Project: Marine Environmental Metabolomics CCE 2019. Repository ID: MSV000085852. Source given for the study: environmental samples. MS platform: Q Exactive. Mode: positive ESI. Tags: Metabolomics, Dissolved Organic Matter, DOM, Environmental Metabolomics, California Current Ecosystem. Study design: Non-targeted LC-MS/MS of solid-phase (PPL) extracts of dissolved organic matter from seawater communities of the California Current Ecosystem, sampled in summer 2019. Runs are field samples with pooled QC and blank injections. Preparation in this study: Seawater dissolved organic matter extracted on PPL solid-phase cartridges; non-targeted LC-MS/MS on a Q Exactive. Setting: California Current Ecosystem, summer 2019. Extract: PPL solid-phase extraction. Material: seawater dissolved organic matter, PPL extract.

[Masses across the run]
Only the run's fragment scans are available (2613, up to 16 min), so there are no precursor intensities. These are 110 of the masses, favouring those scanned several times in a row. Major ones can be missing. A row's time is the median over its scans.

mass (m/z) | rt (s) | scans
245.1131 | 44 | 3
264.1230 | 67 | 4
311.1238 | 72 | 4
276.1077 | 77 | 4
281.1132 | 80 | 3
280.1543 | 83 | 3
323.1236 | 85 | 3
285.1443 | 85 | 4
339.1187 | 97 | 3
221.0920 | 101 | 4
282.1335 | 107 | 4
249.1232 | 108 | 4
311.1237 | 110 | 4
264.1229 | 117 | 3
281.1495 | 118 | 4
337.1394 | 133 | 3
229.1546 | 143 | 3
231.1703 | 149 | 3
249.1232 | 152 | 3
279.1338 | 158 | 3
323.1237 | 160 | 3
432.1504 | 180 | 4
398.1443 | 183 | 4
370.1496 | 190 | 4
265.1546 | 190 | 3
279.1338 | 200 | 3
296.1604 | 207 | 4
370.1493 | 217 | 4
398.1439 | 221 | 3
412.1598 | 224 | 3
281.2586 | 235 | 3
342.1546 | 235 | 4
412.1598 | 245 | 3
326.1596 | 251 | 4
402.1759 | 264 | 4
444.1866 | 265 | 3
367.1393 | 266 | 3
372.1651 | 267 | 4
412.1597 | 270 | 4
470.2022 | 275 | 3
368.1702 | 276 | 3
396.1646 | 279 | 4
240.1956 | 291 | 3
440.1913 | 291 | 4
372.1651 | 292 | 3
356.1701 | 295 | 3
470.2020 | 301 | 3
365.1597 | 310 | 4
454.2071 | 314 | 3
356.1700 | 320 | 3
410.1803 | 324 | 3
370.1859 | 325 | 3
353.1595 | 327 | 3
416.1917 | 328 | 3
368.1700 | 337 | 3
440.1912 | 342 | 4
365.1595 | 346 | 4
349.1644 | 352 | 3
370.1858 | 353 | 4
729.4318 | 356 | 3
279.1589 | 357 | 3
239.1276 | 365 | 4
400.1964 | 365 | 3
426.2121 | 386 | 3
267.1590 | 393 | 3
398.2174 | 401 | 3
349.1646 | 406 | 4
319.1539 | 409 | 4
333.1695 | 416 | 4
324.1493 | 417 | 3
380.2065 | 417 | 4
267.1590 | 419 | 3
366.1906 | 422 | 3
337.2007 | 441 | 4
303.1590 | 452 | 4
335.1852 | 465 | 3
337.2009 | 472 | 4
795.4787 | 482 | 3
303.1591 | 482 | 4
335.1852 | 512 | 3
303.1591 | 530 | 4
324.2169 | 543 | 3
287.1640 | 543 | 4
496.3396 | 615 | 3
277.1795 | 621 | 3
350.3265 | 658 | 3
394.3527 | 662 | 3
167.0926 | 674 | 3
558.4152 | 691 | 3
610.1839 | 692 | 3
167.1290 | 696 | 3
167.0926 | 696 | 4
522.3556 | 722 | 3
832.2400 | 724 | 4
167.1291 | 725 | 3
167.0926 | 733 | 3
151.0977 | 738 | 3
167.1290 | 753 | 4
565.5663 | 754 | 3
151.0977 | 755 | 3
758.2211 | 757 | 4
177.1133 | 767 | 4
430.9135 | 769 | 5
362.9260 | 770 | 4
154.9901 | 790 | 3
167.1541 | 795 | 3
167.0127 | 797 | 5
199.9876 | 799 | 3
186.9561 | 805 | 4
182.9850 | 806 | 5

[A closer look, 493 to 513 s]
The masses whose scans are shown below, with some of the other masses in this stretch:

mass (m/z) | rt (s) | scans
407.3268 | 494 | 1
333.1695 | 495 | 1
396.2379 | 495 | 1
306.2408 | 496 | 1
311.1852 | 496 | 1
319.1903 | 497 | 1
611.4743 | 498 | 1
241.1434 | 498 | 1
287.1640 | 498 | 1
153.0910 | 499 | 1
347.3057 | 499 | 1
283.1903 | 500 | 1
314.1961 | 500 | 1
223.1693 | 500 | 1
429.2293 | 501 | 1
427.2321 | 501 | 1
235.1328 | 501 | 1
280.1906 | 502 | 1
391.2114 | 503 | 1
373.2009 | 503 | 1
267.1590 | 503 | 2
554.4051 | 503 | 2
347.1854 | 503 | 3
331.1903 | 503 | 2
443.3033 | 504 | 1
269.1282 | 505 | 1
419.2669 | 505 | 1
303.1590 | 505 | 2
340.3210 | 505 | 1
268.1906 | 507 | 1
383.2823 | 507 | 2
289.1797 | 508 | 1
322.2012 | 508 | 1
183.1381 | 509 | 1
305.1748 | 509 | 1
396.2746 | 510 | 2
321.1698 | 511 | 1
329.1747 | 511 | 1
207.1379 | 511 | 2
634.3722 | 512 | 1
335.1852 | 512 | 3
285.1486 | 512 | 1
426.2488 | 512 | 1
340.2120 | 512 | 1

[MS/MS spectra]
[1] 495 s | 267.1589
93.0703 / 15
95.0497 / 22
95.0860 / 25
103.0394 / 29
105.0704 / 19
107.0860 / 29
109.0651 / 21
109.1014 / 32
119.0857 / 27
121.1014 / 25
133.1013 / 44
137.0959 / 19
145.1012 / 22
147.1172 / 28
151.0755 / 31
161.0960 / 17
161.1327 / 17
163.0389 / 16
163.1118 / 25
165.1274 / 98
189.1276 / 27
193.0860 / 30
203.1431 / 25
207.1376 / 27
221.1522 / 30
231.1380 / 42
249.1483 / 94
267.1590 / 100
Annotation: The ion is C15H23O4+. Estimated probability 1.00.
Peak assignments:
  m/z 267.1590 C15H23O4+ precursor
  m/z 249.1483 C15H21O3+ (loss of H2O)
  m/z 231.1380 C15H19O2+ (loss of 2 H2O)
  m/z 207.1376 C13H19O2+ (loss of C2H4O2)
  m/z 203.1431 C14H19O+ (loss of CH2O2 + H2O)
  m/z 193.0860 C11H13O3+ (loss of C4H10O)
  m/z 189.1276 C13H17O+ (loss of C2H6O3)
  m/z 165.1274 C11H17O+
  m/z 163.1118 C11H15O+
  m/z 161.1327 C12H17+
  m/z 161.0960 C11H13O+
  m/z 151.0755 C9H11O2+
  m/z 147.1172 C11H15+
  m/z 137.0959 C9H13O+
  m/z 119.0857 C9H11+
  m/z 109.1014 C8H13+
  m/z 109.0651 C7H9O+
  m/z 107.0860 C8H11+
  m/z 105.0704 C8H9+
  m/z 103.0394 C4H7O3+
  m/z 95.0860 C7H11+
  m/z 95.0497 C6H7O+
  m/z 93.0703 C7H9+

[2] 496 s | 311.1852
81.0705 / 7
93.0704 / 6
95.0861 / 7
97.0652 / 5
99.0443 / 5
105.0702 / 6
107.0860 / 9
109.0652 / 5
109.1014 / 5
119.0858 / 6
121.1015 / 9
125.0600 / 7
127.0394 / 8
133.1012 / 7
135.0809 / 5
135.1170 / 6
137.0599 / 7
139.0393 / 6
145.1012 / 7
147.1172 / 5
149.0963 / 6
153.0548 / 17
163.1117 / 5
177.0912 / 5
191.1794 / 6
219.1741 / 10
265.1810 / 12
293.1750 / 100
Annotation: Ion C17H27O5+, likely [M+H]+ of C17H26O5; structure open. Estimated probability 0.88.
Peak assignments:
  m/z 293.1750 C17H25O4+ (loss of H2O)
  m/z 265.1810 C16H25O3+ (loss of CH2O2)
  m/z 219.1741 C15H23O+ (loss of C2H4O4)
  m/z 191.1794 C14H23+
  m/z 177.0912 C11H13O2+
  m/z 163.1117 C11H15O+
  m/z 153.0548 C8H9O3+
  m/z 149.0963 C10H13O+
  m/z 147.1172 C11H15+
  m/z 139.0393 C7H7O3+
  m/z 137.0599 C8H9O2+
  m/z 135.1170 C10H15+
  m/z 135.0809 C9H11O+
  m/z 127.0394 C6H7O3+
  m/z 125.0600 C7H9O2+
  m/z 119.0858 C9H11+
  m/z 109.1014 C8H13+
  m/z 109.0652 C7H9O+
  m/z 107.0860 C8H11+
  m/z 105.0702 C8H9+
  m/z 99.0443 C5H7O2+
  m/z 97.0652 C6H9O+
  m/z 95.0861 C7H11+
  m/z 93.0704 C7H9+
  m/z 81.0705 C6H9+

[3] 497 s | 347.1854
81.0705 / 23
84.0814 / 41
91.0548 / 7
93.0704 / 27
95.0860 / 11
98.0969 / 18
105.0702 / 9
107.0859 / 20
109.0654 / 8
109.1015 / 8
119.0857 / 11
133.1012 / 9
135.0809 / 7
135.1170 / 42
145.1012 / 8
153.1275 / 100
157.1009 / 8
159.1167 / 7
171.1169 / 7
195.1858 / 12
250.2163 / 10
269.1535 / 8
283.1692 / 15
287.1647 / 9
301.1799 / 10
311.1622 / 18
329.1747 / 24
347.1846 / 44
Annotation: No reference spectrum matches. No formula scored well. Neutral losses: CH2O2 to 301.1799, CH2O2 + H2O to 283.1692. Low-mass fragments fit 171.1169 C13H15+, 153.1275 C10H17O+, 135.1170 C10H15+, 135.0809 C9H11O+, 119.0857 C9H11+, 109.1015 C8H13+, 109.0654 C7H9O+, 107.0859 C8H11+, 105.0702 C8H9+, 98.0969 C6H12N+, 95.0860 C7H11+, 93.0704 C7H9+, 91.0548 C7H7+, 84.0814 C5H10N+, 81.0705 C6H9+. Possible markers: 84.0814 (lysine or pipecolate immonium).

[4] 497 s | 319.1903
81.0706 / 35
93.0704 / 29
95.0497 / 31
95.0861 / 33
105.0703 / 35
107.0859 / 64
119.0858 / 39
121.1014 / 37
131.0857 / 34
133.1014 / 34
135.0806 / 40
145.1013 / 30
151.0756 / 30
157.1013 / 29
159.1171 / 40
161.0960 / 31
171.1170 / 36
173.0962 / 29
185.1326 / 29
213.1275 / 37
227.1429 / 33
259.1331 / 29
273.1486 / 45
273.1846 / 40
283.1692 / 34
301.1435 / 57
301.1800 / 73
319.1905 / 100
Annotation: The ion is C19H27O4+. Estimated probability 1.00.
Peak assignments:
  m/z 319.1905 C19H27O4+ precursor
  m/z 301.1800 C19H25O3+ (loss of H2O)
  m/z 283.1692 C19H23O2+ (loss of 2 H2O)
  m/z 273.1486 C17H21O3+ (loss of C2H6O)
  m/z 259.1331 C16H19O3+ (loss of C3H8O)
  m/z 227.1429 C16H19O+ (loss of C3H8O3)
  m/z 213.1275 C15H17O+
  m/z 185.1326 C14H17+
  m/z 173.0962 C12H13O+
  m/z 171.1170 C13H15+
  m/z 161.0960 C11H13O+
  m/z 159.1171 C12H15+
  m/z 151.0756 C9H11O2+
  m/z 135.0806 C9H11O+
  m/z 131.0857 C10H11+
  m/z 119.0858 C9H11+
  m/z 107.0859 C8H11+
  m/z 105.0703 C8H9+
  m/z 95.0861 C7H11+
  m/z 95.0497 C6H7O+
  m/z 93.0704 C7H9+
  m/z 81.0706 C6H9+

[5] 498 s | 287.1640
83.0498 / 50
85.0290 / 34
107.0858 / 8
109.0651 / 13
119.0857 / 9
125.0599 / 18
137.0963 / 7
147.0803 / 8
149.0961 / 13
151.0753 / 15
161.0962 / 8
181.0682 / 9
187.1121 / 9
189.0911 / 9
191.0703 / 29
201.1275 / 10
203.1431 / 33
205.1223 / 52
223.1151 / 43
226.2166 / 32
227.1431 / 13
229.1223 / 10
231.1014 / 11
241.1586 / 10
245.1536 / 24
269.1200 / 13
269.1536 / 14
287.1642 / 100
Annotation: The ion is C18H23O3+. Estimated probability 0.99.
Peak assignments:
  m/z 287.1642 C18H23O3+ precursor
  m/z 269.1536 C18H21O2+ (loss of H2O)
  m/z 245.1536 C16H21O2+ (loss of C2H2O)
  m/z 241.1586 C17H21O+ (loss of CH2O2)
  m/z 231.1014 C14H15O3+ (loss of C4H8)
  m/z 229.1223 C15H17O2+ (loss of C3H6O)
  m/z 227.1431 C16H19O+ (loss of C2H4O2)
  m/z 205.1223 C13H17O2+ (loss of C5H6O)
  m/z 203.1431 C14H19O+ (loss of C4H4O2)
  m/z 201.1275 C14H17O+ (loss of C4H6O2)
  m/z 191.0703 C11H11O3+ (loss of C7H12)
  m/z 189.0911 C12H13O2+ (loss of C6H10O)
  m/z 187.1121 C13H15O+
  m/z 161.0962 C11H13O+
  m/z 151.0753 C9H11O2+
  m/z 149.0961 C10H13O+
  m/z 147.0803 C10H11O+
  m/z 137.0963 C9H13O+
  m/z 125.0599 C7H9O2+
  m/z 119.0857 C9H11+
  m/z 109.0651 C7H9O+
  m/z 107.0858 C8H11+
  m/z 85.0290 C4H5O2+
  m/z 83.0498 C5H7O+

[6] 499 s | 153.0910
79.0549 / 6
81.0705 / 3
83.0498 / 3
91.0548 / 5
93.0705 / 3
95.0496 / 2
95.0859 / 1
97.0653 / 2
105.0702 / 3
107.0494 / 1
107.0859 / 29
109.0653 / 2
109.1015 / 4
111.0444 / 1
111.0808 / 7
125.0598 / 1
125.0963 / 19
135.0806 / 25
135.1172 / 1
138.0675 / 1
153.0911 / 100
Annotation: The ion is C9H13O2+. Estimated probability 1.00.
Peak assignments:
  m/z 153.0911 C9H13O2+ precursor
  m/z 135.0806 C9H11O+ (loss of H2O)
  m/z 125.0963 C8H13O+ (loss of CO)
  m/z 111.0808 C7H11O+ (loss of C2H2O)
  m/z 109.1015 C8H13+ (loss of CO2)
  m/z 109.0653 C7H9O+ (loss of C2H4O)
  m/z 107.0859 C8H11+ (loss of CH2O2)
  m/z 105.0702 C8H9+ (loss of CH4O2)
  m/z 97.0653 C6H9O+ (loss of C3H4O)
  m/z 95.0496 C6H7O+ (loss of C3H6O)
  m/z 93.0705 C7H9+ (loss of C2H4O2)
  m/z 91.0548 C7H7+ (loss of C2H6O2)
  m/z 83.0498 C5H7O+ (loss of C4H6O)
  m/z 81.0705 C6H9+ (loss of C3H4O2)
  m/z 79.0549 C6H7+ (loss of C3H6O2)

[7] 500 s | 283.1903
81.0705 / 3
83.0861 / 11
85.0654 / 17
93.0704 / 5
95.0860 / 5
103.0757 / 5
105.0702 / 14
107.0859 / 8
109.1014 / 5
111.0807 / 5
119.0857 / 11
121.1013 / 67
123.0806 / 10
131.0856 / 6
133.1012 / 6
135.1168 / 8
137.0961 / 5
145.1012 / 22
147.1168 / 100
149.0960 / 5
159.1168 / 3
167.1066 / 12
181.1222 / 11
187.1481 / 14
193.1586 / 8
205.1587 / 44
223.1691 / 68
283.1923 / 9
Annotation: Ion C16H27O4+, likely [M+H]+ of C16H26O4; structure open. Estimated probability 0.90.
Peak assignments:
  m/z 283.1923 C16H27O4+ precursor
  m/z 223.1691 C14H23O2+ (loss of C2H4O2)
  m/z 205.1587 C14H21O+ (loss of C2H6O3)
  m/z 193.1586 C13H21O+ (loss of C3H6O3)
  m/z 187.1481 C14H19+
  m/z 181.1222 C11H17O2+
  m/z 167.1066 C10H15O2+
  m/z 149.0960 C10H13O+
  m/z 147.1168 C11H15+
  m/z 137.0961 C9H13O+
  m/z 135.1168 C10H15+
  m/z 131.0856 C10H11+
  m/z 123.0806 C8H11O+
  m/z 119.0857 C9H11+
  m/z 111.0807 C7H11O+
  m/z 109.1014 C8H13+
  m/z 107.0859 C8H11+
  m/z 105.0702 C8H9+
  m/z 103.0757 C5H11O2+
  m/z 95.0860 C7H11+
  m/z 93.0704 C7H9+
  m/z 85.0654 C5H9O+
  m/z 83.0861 C6H11+

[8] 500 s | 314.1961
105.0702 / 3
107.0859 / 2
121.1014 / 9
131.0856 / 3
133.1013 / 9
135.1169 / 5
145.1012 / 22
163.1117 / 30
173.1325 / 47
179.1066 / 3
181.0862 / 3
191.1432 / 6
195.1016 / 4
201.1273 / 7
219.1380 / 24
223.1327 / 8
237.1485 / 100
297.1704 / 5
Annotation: The ion is C16H28NO5+. Estimated probability 1.00.
Peak assignments:
  m/z 297.1704 C16H25O5+ (loss of NH3)
  m/z 237.1485 C14H21O3+ (loss of C2H7NO2)
  m/z 223.1327 C13H19O3+ (loss of C3H9NO2)
  m/z 219.1380 C14H19O2+
  m/z 201.1273 C14H17O+
  m/z 191.1432 C13H19O+
  m/z 173.1325 C13H17+
  m/z 163.1117 C11H15O+
  m/z 135.1169 C10H15+

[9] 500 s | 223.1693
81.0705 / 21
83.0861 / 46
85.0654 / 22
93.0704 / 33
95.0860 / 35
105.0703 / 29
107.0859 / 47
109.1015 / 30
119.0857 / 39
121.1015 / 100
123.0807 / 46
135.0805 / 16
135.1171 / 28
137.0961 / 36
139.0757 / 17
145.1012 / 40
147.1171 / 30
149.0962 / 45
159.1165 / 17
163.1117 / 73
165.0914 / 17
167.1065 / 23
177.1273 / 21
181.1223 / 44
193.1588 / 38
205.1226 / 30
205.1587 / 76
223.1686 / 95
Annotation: The ion is C14H23O2+. Estimated probability 1.00.
Peak assignments:
  m/z 223.1686 C14H23O2+ precursor
  m/z 205.1587 C14H21O+ (loss of H2O)
  m/z 193.1588 C13H21O+ (loss of CH2O)
  m/z 181.1223 C11H17O2+ (loss of C3H6)
  m/z 177.1273 C12H17O+ (loss of C2H6O)
  m/z 167.1065 C10H15O2+ (loss of C4H8)
  m/z 165.0914 C10H13O2+ (loss of C4H10)
  m/z 163.1117 C11H15O+ (loss of C3H8O)
  m/z 159.1165 C12H15+
  m/z 149.0962 C10H13O+ (loss of C4H10O)
  m/z 147.1171 C11H15+ (loss of C3H8O2)
  m/z 139.0757 C8H11O2+ (loss of C6H12)
  m/z 137.0961 C9H13O+ (loss of C5H10O)
  m/z 135.1171 C10H15+ (loss of C4H8O2)
  m/z 135.0805 C9H11O+ (loss of C5H12O)
  m/z 123.0807 C8H11O+
  m/z 119.0857 C9H11+
  m/z 109.1015 C8H13+
  m/z 107.0859 C8H11+
  m/z 105.0703 C8H9+
  m/z 95.0860 C7H11+
  m/z 93.0704 C7H9+
  m/z 85.0654 C5H9O+
  m/z 83.0861 C6H11+
  m/z 81.0705 C6H9+

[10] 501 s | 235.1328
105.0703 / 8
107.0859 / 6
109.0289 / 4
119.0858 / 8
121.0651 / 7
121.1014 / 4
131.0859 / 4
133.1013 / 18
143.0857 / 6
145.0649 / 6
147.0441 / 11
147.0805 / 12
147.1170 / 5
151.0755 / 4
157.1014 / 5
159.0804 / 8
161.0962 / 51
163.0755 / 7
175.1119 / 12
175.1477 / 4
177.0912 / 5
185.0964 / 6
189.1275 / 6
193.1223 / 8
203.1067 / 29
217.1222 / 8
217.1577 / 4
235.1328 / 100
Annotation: The ion is C14H19O3+. Estimated probability 1.00.
Peak assignments:
  m/z 235.1328 C14H19O3+ precursor
  m/z 217.1222 C14H17O2+ (loss of H2O)
  m/z 203.1067 C13H15O2+ (loss of CH4O)
  m/z 193.1223 C12H17O2+ (loss of C2H2O)
  m/z 189.1275 C13H17O+ (loss of CH2O2)
  m/z 185.0964 C13H13O+
  m/z 177.0912 C11H13O2+ (loss of C3H6O)
  m/z 175.1119 C12H15O+ (loss of C2H4O2)
  m/z 163.0755 C10H11O2+ (loss of C4H8O)
  m/z 161.0962 C11H13O+ (loss of C3H6O2)
  m/z 159.0804 C11H11O+ (loss of C3H8O2)
  m/z 151.0755 C9H11O2+ (loss of C5H8O)
  m/z 147.1170 C11H15+ (loss of C3H4O3)
  m/z 147.0805 C10H11O+ (loss of C4H8O2)
  m/z 147.0441 C9H7O2+ (loss of C5H12O)
  m/z 145.0649 C10H9O+ (loss of C4H10O2)
  m/z 143.0857 C11H11+ (loss of C3H8O3)
  m/z 131.0859 C10H11+
  m/z 121.0651 C8H9O+
  m/z 119.0858 C9H11+
  m/z 109.0289 C6H5O2+
  m/z 107.0859 C8H11+
  m/z 105.0703 C8H9+

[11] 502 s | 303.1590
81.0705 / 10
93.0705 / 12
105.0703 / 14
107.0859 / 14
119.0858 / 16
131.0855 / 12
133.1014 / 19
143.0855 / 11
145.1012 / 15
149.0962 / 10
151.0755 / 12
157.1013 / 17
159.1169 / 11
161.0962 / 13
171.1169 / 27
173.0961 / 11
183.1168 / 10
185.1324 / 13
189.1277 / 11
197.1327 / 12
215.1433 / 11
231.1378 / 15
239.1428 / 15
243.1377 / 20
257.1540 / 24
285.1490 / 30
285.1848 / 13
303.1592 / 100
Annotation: The ion is C18H23O4+. Estimated probability 1.00.
Peak assignments:
  m/z 303.1592 C18H23O4+ precursor
  m/z 285.1490 C18H21O3+ (loss of H2O)
  m/z 257.1540 C17H21O2+ (loss of CH2O2)
  m/z 243.1377 C16H19O2+ (loss of C2H4O2)
  m/z 239.1428 C17H19O+ (loss of CH2O2 + H2O)
  m/z 231.1378 C15H19O2+ (loss of C3H4O2)
  m/z 215.1433 C15H19O+ (loss of C3H4O3)
  m/z 197.1327 C15H17+
  m/z 189.1277 C13H17O+
  m/z 185.1324 C14H17+
  m/z 183.1168 C14H15+
  m/z 173.0961 C12H13O+
  m/z 171.1169 C13H15+
  m/z 161.0962 C11H13O+
  m/z 159.1169 C12H15+
  m/z 151.0755 C9H11O2+
  m/z 149.0962 C10H13O+
  m/z 143.0855 C11H11+
  m/z 131.0855 C10H11+
  m/z 119.0858 C9H11+
  m/z 107.0859 C8H11+
  m/z 105.0703 C8H9+
  m/z 93.0705 C7H9+
  m/z 81.0705 C6H9+

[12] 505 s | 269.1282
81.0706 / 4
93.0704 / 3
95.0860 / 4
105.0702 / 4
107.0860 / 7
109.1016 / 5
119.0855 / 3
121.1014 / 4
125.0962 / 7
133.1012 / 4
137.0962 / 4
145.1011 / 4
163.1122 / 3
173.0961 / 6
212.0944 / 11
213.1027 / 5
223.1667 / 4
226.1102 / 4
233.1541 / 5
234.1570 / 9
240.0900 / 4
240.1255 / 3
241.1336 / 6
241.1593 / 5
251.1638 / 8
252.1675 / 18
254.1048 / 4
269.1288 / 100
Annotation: Ion C16H17N2O2+, likely [M+H]+ of C16H16N2O2; structure open. This scan alone may not settle the call. Estimated probability 0.79.
Peak assignments:
  m/z 269.1288 C16H17N2O2+ precursor
  m/z 254.1048 C15H14N2O2+•
  m/z 241.1336 C15H17N2O+ (loss of CO)
  m/z 240.1255 C15H16N2O+•
  m/z 240.0900 C14H12N2O2+•
  m/z 226.1102 C14H14N2O+•
  m/z 213.1027 C13H13N2O+ (loss of C3H4O)
  m/z 212.0944 C13H12N2O+•
  m/z 173.0961 C12H13O+ (loss of C4H4N2O)
  m/z 137.0962 C9H13O+
  m/z 125.0962 C8H13O+
  m/z 119.0855 C9H11+
  m/z 109.1016 C8H13+
  m/z 107.0860 C8H11+
  m/z 105.0702 C8H9+
  m/z 95.0860 C7H11+
  m/z 93.0704 C7H9+
  m/z 81.0706 C6H9+

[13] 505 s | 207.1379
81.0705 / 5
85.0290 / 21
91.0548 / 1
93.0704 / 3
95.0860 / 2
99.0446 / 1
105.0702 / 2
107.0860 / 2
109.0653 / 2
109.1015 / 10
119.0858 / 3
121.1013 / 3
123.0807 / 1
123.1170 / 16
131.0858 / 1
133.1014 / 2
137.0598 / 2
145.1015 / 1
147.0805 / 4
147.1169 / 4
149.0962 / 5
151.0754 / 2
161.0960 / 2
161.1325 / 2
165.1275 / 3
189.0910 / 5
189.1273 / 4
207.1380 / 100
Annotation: The ion is C13H19O2+. Estimated probability 0.99.
Peak assignments:
  m/z 207.1380 C13H19O2+ precursor
  m/z 189.1273 C13H17O+ (loss of H2O)
  m/z 165.1275 C11H17O+ (loss of C2H2O)
  m/z 161.1325 C12H17+ (loss of CH2O2)
  m/z 161.0960 C11H13O+ (loss of C2H6O)
  m/z 151.0754 C9H11O2+ (loss of C4H8)
  m/z 149.0962 C10H13O+ (loss of C3H6O)
  m/z 147.1169 C11H15+ (loss of C2H4O2)
  m/z 147.0805 C10H11O+ (loss of C3H8O)
  m/z 137.0598 C8H9O2+ (loss of C5H10)
  m/z 131.0858 C10H11+ (loss of C3H8O2)
  m/z 123.1170 C9H15+ (loss of C4H4O2)
  m/z 123.0807 C8H11O+ (loss of C5H8O)
  m/z 119.0858 C9H11+ (loss of C4H8O2)
  m/z 109.1015 C8H13+ (loss of C5H6O2)
  m/z 109.0653 C7H9O+ (loss of C6H10O)
  m/z 107.0860 C8H11+
  m/z 105.0702 C8H9+
  m/z 99.0446 C5H7O2+
  m/z 95.0860 C7H11+
  m/z 93.0704 C7H9+
  m/z 91.0548 C7H7+
  m/z 85.0290 C4H5O2+
  m/z 81.0705 C6H9+

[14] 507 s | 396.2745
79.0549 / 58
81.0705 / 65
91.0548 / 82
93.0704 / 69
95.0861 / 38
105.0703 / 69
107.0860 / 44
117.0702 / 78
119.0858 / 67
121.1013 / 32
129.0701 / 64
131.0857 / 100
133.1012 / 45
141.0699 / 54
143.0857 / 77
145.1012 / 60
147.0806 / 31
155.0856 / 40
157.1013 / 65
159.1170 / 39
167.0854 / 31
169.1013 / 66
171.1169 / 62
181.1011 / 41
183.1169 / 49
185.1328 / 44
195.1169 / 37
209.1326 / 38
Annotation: The ion is C22H38NO5+. Estimated probability 1.00.
Peak assignments:
  m/z 209.1326 C16H17+
  m/z 195.1169 C15H15+
  m/z 185.1328 C14H17+
  m/z 183.1169 C14H15+
  m/z 181.1011 C14H13+
  m/z 171.1169 C13H15+
  m/z 169.1013 C13H13+
  m/z 167.0854 C13H11+
  m/z 159.1170 C12H15+
  m/z 155.0856 C12H11+
  m/z 147.0806 C10H11O+
  m/z 143.0857 C11H11+
  m/z 141.0699 C11H9+
  m/z 131.0857 C10H11+
  m/z 129.0701 C10H9+
  m/z 119.0858 C9H11+
  m/z 117.0702 C9H9+
  m/z 107.0860 C8H11+
  m/z 105.0703 C8H9+
  m/z 95.0861 C7H11+
  m/z 93.0704 C7H9+
  m/z 91.0548 C7H7+
  m/z 81.0705 C6H9+
  m/z 79.0549 C6H7+

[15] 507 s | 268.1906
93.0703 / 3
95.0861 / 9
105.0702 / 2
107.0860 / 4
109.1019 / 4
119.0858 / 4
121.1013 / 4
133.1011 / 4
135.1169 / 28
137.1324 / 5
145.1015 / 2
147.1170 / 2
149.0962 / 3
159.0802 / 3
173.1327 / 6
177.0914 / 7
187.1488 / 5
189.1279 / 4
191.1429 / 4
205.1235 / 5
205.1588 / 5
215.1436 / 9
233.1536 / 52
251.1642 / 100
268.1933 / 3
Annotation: Ion C15H26NO3+, likely [M+NH4]+ of C15H22O3; structure open. Estimated probability 0.99.
Peak assignments:
  m/z 268.1933 C15H26NO3+ precursor
  m/z 251.1642 C15H23O3+ (loss of NH3)
  m/z 233.1536 C15H21O2+ (loss of H2O + NH3)
  m/z 215.1436 C15H19O+ (loss of 2 H2O + NH3)
  m/z 205.1588 C14H21O+ (loss of CH5NO2)
  m/z 205.1235 C13H17O2+
  m/z 189.1279 C13H17O+
  m/z 187.1488 C14H19+
  m/z 173.1327 C13H17+
  m/z 137.1324 C10H17+
  m/z 135.1169 C10H15+
  m/z 107.0860 C8H11+
  m/z 95.0861 C7H11+

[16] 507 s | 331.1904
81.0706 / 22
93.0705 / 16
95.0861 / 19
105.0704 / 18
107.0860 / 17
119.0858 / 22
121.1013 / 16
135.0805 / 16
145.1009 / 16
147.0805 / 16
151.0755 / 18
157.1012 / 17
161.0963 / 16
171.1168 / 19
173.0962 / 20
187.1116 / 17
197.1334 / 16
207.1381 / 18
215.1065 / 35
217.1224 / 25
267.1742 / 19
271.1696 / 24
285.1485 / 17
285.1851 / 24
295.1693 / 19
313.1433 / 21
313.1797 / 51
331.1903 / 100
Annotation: The ion is C20H27O4+. Estimated probability 1.00.
Peak assignments:
  m/z 331.1903 C20H27O4+ precursor
  m/z 313.1797 C20H25O3+ (loss of H2O)
  m/z 295.1693 C20H23O2+ (loss of 2 H2O)
  m/z 285.1851 C19H25O2+ (loss of CH2O2)
  m/z 285.1485 C18H21O3+ (loss of C2H6O)
  m/z 271.1696 C18H23O2+ (loss of C2H4O2)
  m/z 267.1742 C19H23O+ (loss of CH2O2 + H2O)
  m/z 217.1224 C14H17O2+
  m/z 215.1065 C14H15O2+
  m/z 207.1381 C13H19O2+
  m/z 197.1334 C15H17+
  m/z 187.1116 C13H15O+
  m/z 173.0962 C12H13O+
  m/z 171.1168 C13H15+
  m/z 161.0963 C11H13O+
  m/z 151.0755 C9H11O2+
  m/z 147.0805 C10H11O+
  m/z 135.0805 C9H11O+
  m/z 119.0858 C9H11+
  m/z 107.0860 C8H11+
  m/z 105.0704 C8H9+
  m/z 95.0861 C7H11+
  m/z 93.0705 C7H9+
  m/z 81.0706 C6H9+

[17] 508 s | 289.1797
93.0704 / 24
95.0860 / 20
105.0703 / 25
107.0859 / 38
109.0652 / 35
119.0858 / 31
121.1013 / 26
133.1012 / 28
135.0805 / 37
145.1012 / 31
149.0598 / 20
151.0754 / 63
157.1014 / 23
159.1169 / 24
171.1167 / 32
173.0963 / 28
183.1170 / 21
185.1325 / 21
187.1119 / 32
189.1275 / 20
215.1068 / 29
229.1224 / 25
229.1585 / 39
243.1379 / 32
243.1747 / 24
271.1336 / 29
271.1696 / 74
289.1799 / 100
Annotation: The ion is C18H25O3+. Estimated probability 1.00.
Peak assignments:
  m/z 289.1799 C18H25O3+ precursor
  m/z 271.1696 C18H23O2+ (loss of H2O)
  m/z 243.1747 C17H23O+ (loss of CH2O2)
  m/z 243.1379 C16H19O2+ (loss of C2H6O)
  m/z 229.1585 C16H21O+ (loss of C2H4O2)
  m/z 229.1224 C15H17O2+ (loss of C3H8O)
  m/z 215.1068 C14H15O2+ (loss of C4H10O)
  m/z 189.1275 C13H17O+
  m/z 187.1119 C13H15O+
  m/z 185.1325 C14H17+
  m/z 183.1170 C14H15+
  m/z 173.0963 C12H13O+
  m/z 171.1167 C13H15+
  m/z 159.1169 C12H15+
  m/z 151.0754 C9H11O2+
  m/z 149.0598 C9H9O2+
  m/z 135.0805 C9H11O+
  m/z 119.0858 C9H11+
  m/z 109.0652 C7H9O+
  m/z 107.0859 C8H11+
  m/z 105.0703 C8H9+
  m/z 95.0860 C7H11+
  m/z 93.0704 C7H9+

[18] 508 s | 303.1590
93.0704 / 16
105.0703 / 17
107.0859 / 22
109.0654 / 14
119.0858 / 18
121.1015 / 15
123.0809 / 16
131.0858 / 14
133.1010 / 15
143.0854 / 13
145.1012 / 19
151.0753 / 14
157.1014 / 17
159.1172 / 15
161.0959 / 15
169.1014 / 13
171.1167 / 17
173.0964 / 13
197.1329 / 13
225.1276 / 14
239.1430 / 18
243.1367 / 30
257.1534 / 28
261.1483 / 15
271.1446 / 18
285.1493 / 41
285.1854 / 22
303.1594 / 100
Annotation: The ion is C18H23O4+. Estimated probability 1.00.
Peak assignments:
  m/z 303.1594 C18H23O4+ precursor
  m/z 285.1493 C18H21O3+ (loss of H2O)
  m/z 261.1483 C16H21O3+ (loss of C2H2O)
  m/z 257.1534 C17H21O2+ (loss of CH2O2)
  m/z 239.1430 C17H19O+ (loss of CH2O2 + H2O)
  m/z 225.1276 C16H17O+ (loss of C2H6O3)
  m/z 197.1329 C15H17+
  m/z 173.0964 C12H13O+
  m/z 171.1167 C13H15+
  m/z 169.1014 C13H13+
  m/z 161.0959 C11H13O+
  m/z 159.1172 C12H15+
  m/z 151.0753 C9H11O2+
  m/z 143.0854 C11H11+
  m/z 131.0858 C10H11+
  m/z 123.0809 C8H11O+
  m/z 119.0858 C9H11+
  m/z 109.0654 C7H9O+
  m/z 107.0859 C8H11+
  m/z 105.0703 C8H9+
  m/z 93.0704 C7H9+

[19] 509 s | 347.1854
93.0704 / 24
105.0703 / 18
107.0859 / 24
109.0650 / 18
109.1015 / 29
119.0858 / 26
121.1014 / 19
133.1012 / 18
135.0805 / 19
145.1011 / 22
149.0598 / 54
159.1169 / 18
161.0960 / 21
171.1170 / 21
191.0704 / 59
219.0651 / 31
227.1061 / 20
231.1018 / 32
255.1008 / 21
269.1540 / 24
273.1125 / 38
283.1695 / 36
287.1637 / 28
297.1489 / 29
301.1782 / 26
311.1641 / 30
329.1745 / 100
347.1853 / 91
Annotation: The ion is C20H27O5+. Estimated probability 0.99.
Peak assignments:
  m/z 347.1853 C20H27O5+ precursor
  m/z 311.1641 C20H23O3+ (loss of 2 H2O)
  m/z 297.1489 C19H21O3+
  m/z 283.1695 C19H23O2+ (loss of CH2O2 + H2O)
  m/z 273.1125 C16H17O4+ (loss of C4H10O)
  m/z 269.1540 C18H21O2+ (loss of C2H6O3)
  m/z 231.1018 C14H15O3+
  m/z 219.0651 C12H11O4+
  m/z 191.0704 C11H11O3+
  m/z 171.1170 C13H15+
  m/z 161.0960 C11H13O+
  m/z 159.1169 C12H15+
  m/z 149.0598 C9H9O2+
  m/z 135.0805 C9H11O+
  m/z 119.0858 C9H11+
  m/z 109.1015 C8H13+
  m/z 109.0650 C7H9O+
  m/z 107.0859 C8H11+
  m/z 105.0703 C8H9+
  m/z 93.0704 C7H9+

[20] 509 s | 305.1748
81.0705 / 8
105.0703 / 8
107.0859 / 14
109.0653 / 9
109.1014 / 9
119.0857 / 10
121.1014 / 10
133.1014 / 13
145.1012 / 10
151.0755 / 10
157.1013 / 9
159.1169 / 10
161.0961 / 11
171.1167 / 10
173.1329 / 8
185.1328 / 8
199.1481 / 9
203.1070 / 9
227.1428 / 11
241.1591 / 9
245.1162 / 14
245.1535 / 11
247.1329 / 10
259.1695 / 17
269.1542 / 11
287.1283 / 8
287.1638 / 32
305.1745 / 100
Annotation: The ion is C18H25O4+. Estimated probability 1.00.
Peak assignments:
  m/z 305.1745 C18H25O4+ precursor
  m/z 269.1542 C18H21O2+ (loss of 2 H2O)
  m/z 259.1695 C17H23O2+ (loss of CH2O2)
  m/z 247.1329 C15H19O3+ (loss of C3H6O)
  m/z 245.1535 C16H21O2+ (loss of C2H4O2)
  m/z 241.1591 C17H21O+ (loss of CH2O2 + H2O)
  m/z 227.1428 C16H19O+ (loss of C2H6O3)
  m/z 203.1070 C13H15O2+
  m/z 199.1481 C15H19+
  m/z 185.1328 C14H17+
  m/z 173.1329 C13H17+
  m/z 171.1167 C13H15+
  m/z 161.0961 C11H13O+
  m/z 159.1169 C12H15+
  m/z 151.0755 C9H11O2+
  m/z 119.0857 C9H11+
  m/z 109.1014 C8H13+
  m/z 109.0653 C7H9O+
  m/z 107.0859 C8H11+
  m/z 105.0703 C8H9+
  m/z 81.0705 C6H9+

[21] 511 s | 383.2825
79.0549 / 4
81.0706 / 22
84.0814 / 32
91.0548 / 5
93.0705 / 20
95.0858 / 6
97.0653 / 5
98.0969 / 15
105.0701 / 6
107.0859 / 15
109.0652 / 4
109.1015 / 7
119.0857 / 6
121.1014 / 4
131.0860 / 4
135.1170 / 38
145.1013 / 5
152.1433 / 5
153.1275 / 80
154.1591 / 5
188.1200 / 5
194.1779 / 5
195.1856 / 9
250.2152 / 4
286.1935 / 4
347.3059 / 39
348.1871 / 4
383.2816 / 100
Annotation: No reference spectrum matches. No formula scored well. Neutral losses: HCl to 347.3059. Low-mass fragments fit 154.1591 C10H20N+, 153.1275 C10H17O+, 152.1433 C10H18N+, 135.1170 C10H15+, 119.0857 C9H11+, 109.1015 C8H13+, 107.0859 C8H11+, 105.0701 C8H9+, 98.0969 C6H12N+, 97.0653 C6H9O+, 95.0858 C7H11+, 93.0705 C7H9+, 91.0548 C7H7+, 84.0814 C5H10N+, 81.0706 C6H9+, 79.0549 C6H7+. Possible markers: 84.0814 (lysine or pipecolate immonium).

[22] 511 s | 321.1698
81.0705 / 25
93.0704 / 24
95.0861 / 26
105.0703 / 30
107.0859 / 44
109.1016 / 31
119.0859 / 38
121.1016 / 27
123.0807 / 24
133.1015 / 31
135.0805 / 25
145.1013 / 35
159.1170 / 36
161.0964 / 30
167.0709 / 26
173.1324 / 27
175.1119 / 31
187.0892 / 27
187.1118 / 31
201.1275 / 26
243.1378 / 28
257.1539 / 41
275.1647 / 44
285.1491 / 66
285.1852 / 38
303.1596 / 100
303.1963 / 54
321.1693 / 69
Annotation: Ion C18H25O5+, likely [M+H]+ of C18H24O5; structure open. Estimated probability 0.88.
Peak assignments:
  m/z 321.1693 C18H25O5+ precursor
  m/z 303.1596 C18H23O4+ (loss of H2O)
  m/z 285.1491 C18H21O3+ (loss of 2 H2O)
  m/z 275.1647 C17H23O3+ (loss of CH2O2)
  m/z 257.1539 C17H21O2+ (loss of CH2O2 + H2O)
  m/z 243.1378 C16H19O2+ (loss of C2H6O3)
  m/z 201.1275 C14H17O+
  m/z 187.1118 C13H15O+
  m/z 175.1119 C12H15O+
  m/z 173.1324 C13H17+
  m/z 167.0709 C9H11O3+
  m/z 161.0964 C11H13O+
  m/z 159.1170 C12H15+
  m/z 135.0805 C9H11O+
  m/z 123.0807 C8H11O+
  m/z 119.0859 C9H11+
  m/z 109.1016 C8H13+
  m/z 107.0859 C8H11+
  m/z 105.0703 C8H9+
  m/z 95.0861 C7H11+
  m/z 93.0704 C7H9+
  m/z 81.0705 C6H9+

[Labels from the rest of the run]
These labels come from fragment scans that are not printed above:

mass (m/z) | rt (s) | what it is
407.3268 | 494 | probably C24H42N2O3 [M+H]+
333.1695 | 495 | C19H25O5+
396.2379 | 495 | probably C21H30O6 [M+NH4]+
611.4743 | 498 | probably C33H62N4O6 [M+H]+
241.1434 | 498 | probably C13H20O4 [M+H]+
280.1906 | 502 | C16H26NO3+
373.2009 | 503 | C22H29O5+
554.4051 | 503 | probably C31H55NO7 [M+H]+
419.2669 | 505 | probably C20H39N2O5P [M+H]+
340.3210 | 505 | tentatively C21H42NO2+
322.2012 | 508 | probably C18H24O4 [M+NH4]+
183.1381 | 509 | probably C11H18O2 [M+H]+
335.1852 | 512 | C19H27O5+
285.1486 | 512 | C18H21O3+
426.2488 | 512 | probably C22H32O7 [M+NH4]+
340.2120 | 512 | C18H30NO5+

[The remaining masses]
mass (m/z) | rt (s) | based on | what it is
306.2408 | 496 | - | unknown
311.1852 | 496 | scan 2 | probably C17H26O5 [M+H]+
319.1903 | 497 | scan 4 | C19H27O4+
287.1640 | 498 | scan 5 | C18H23O3+
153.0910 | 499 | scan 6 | C9H13O2+
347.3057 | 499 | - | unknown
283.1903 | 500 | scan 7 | probably C16H26O4 [M+H]+
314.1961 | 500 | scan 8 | C16H28NO5+
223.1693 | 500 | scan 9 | C14H23O2+
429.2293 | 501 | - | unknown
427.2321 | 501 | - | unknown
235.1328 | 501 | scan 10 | C14H19O3+
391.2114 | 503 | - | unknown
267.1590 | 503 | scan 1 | C15H23O4+
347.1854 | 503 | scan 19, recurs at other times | C20H27O5+ (perhaps background, or a peak's tail)
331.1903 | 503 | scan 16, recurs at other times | C20H27O4+ (perhaps background, or a peak's tail)
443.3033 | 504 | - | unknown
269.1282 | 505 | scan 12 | probably C16H16N2O2 [M+H]+
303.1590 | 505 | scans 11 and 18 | C18H23O4+
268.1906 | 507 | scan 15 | probably C15H22O3 [M+NH4]+
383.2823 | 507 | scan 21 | unknown
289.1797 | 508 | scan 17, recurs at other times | C18H25O3+ (perhaps background, or a peak's tail)
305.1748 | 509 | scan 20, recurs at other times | C18H25O4+ (perhaps background, or a peak's tail)
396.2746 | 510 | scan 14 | C22H38NO5+
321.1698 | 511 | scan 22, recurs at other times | probably C18H24O5 [M+H]+ (perhaps background, or a peak's tail)
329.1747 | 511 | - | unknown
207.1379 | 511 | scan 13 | C13H19O2+
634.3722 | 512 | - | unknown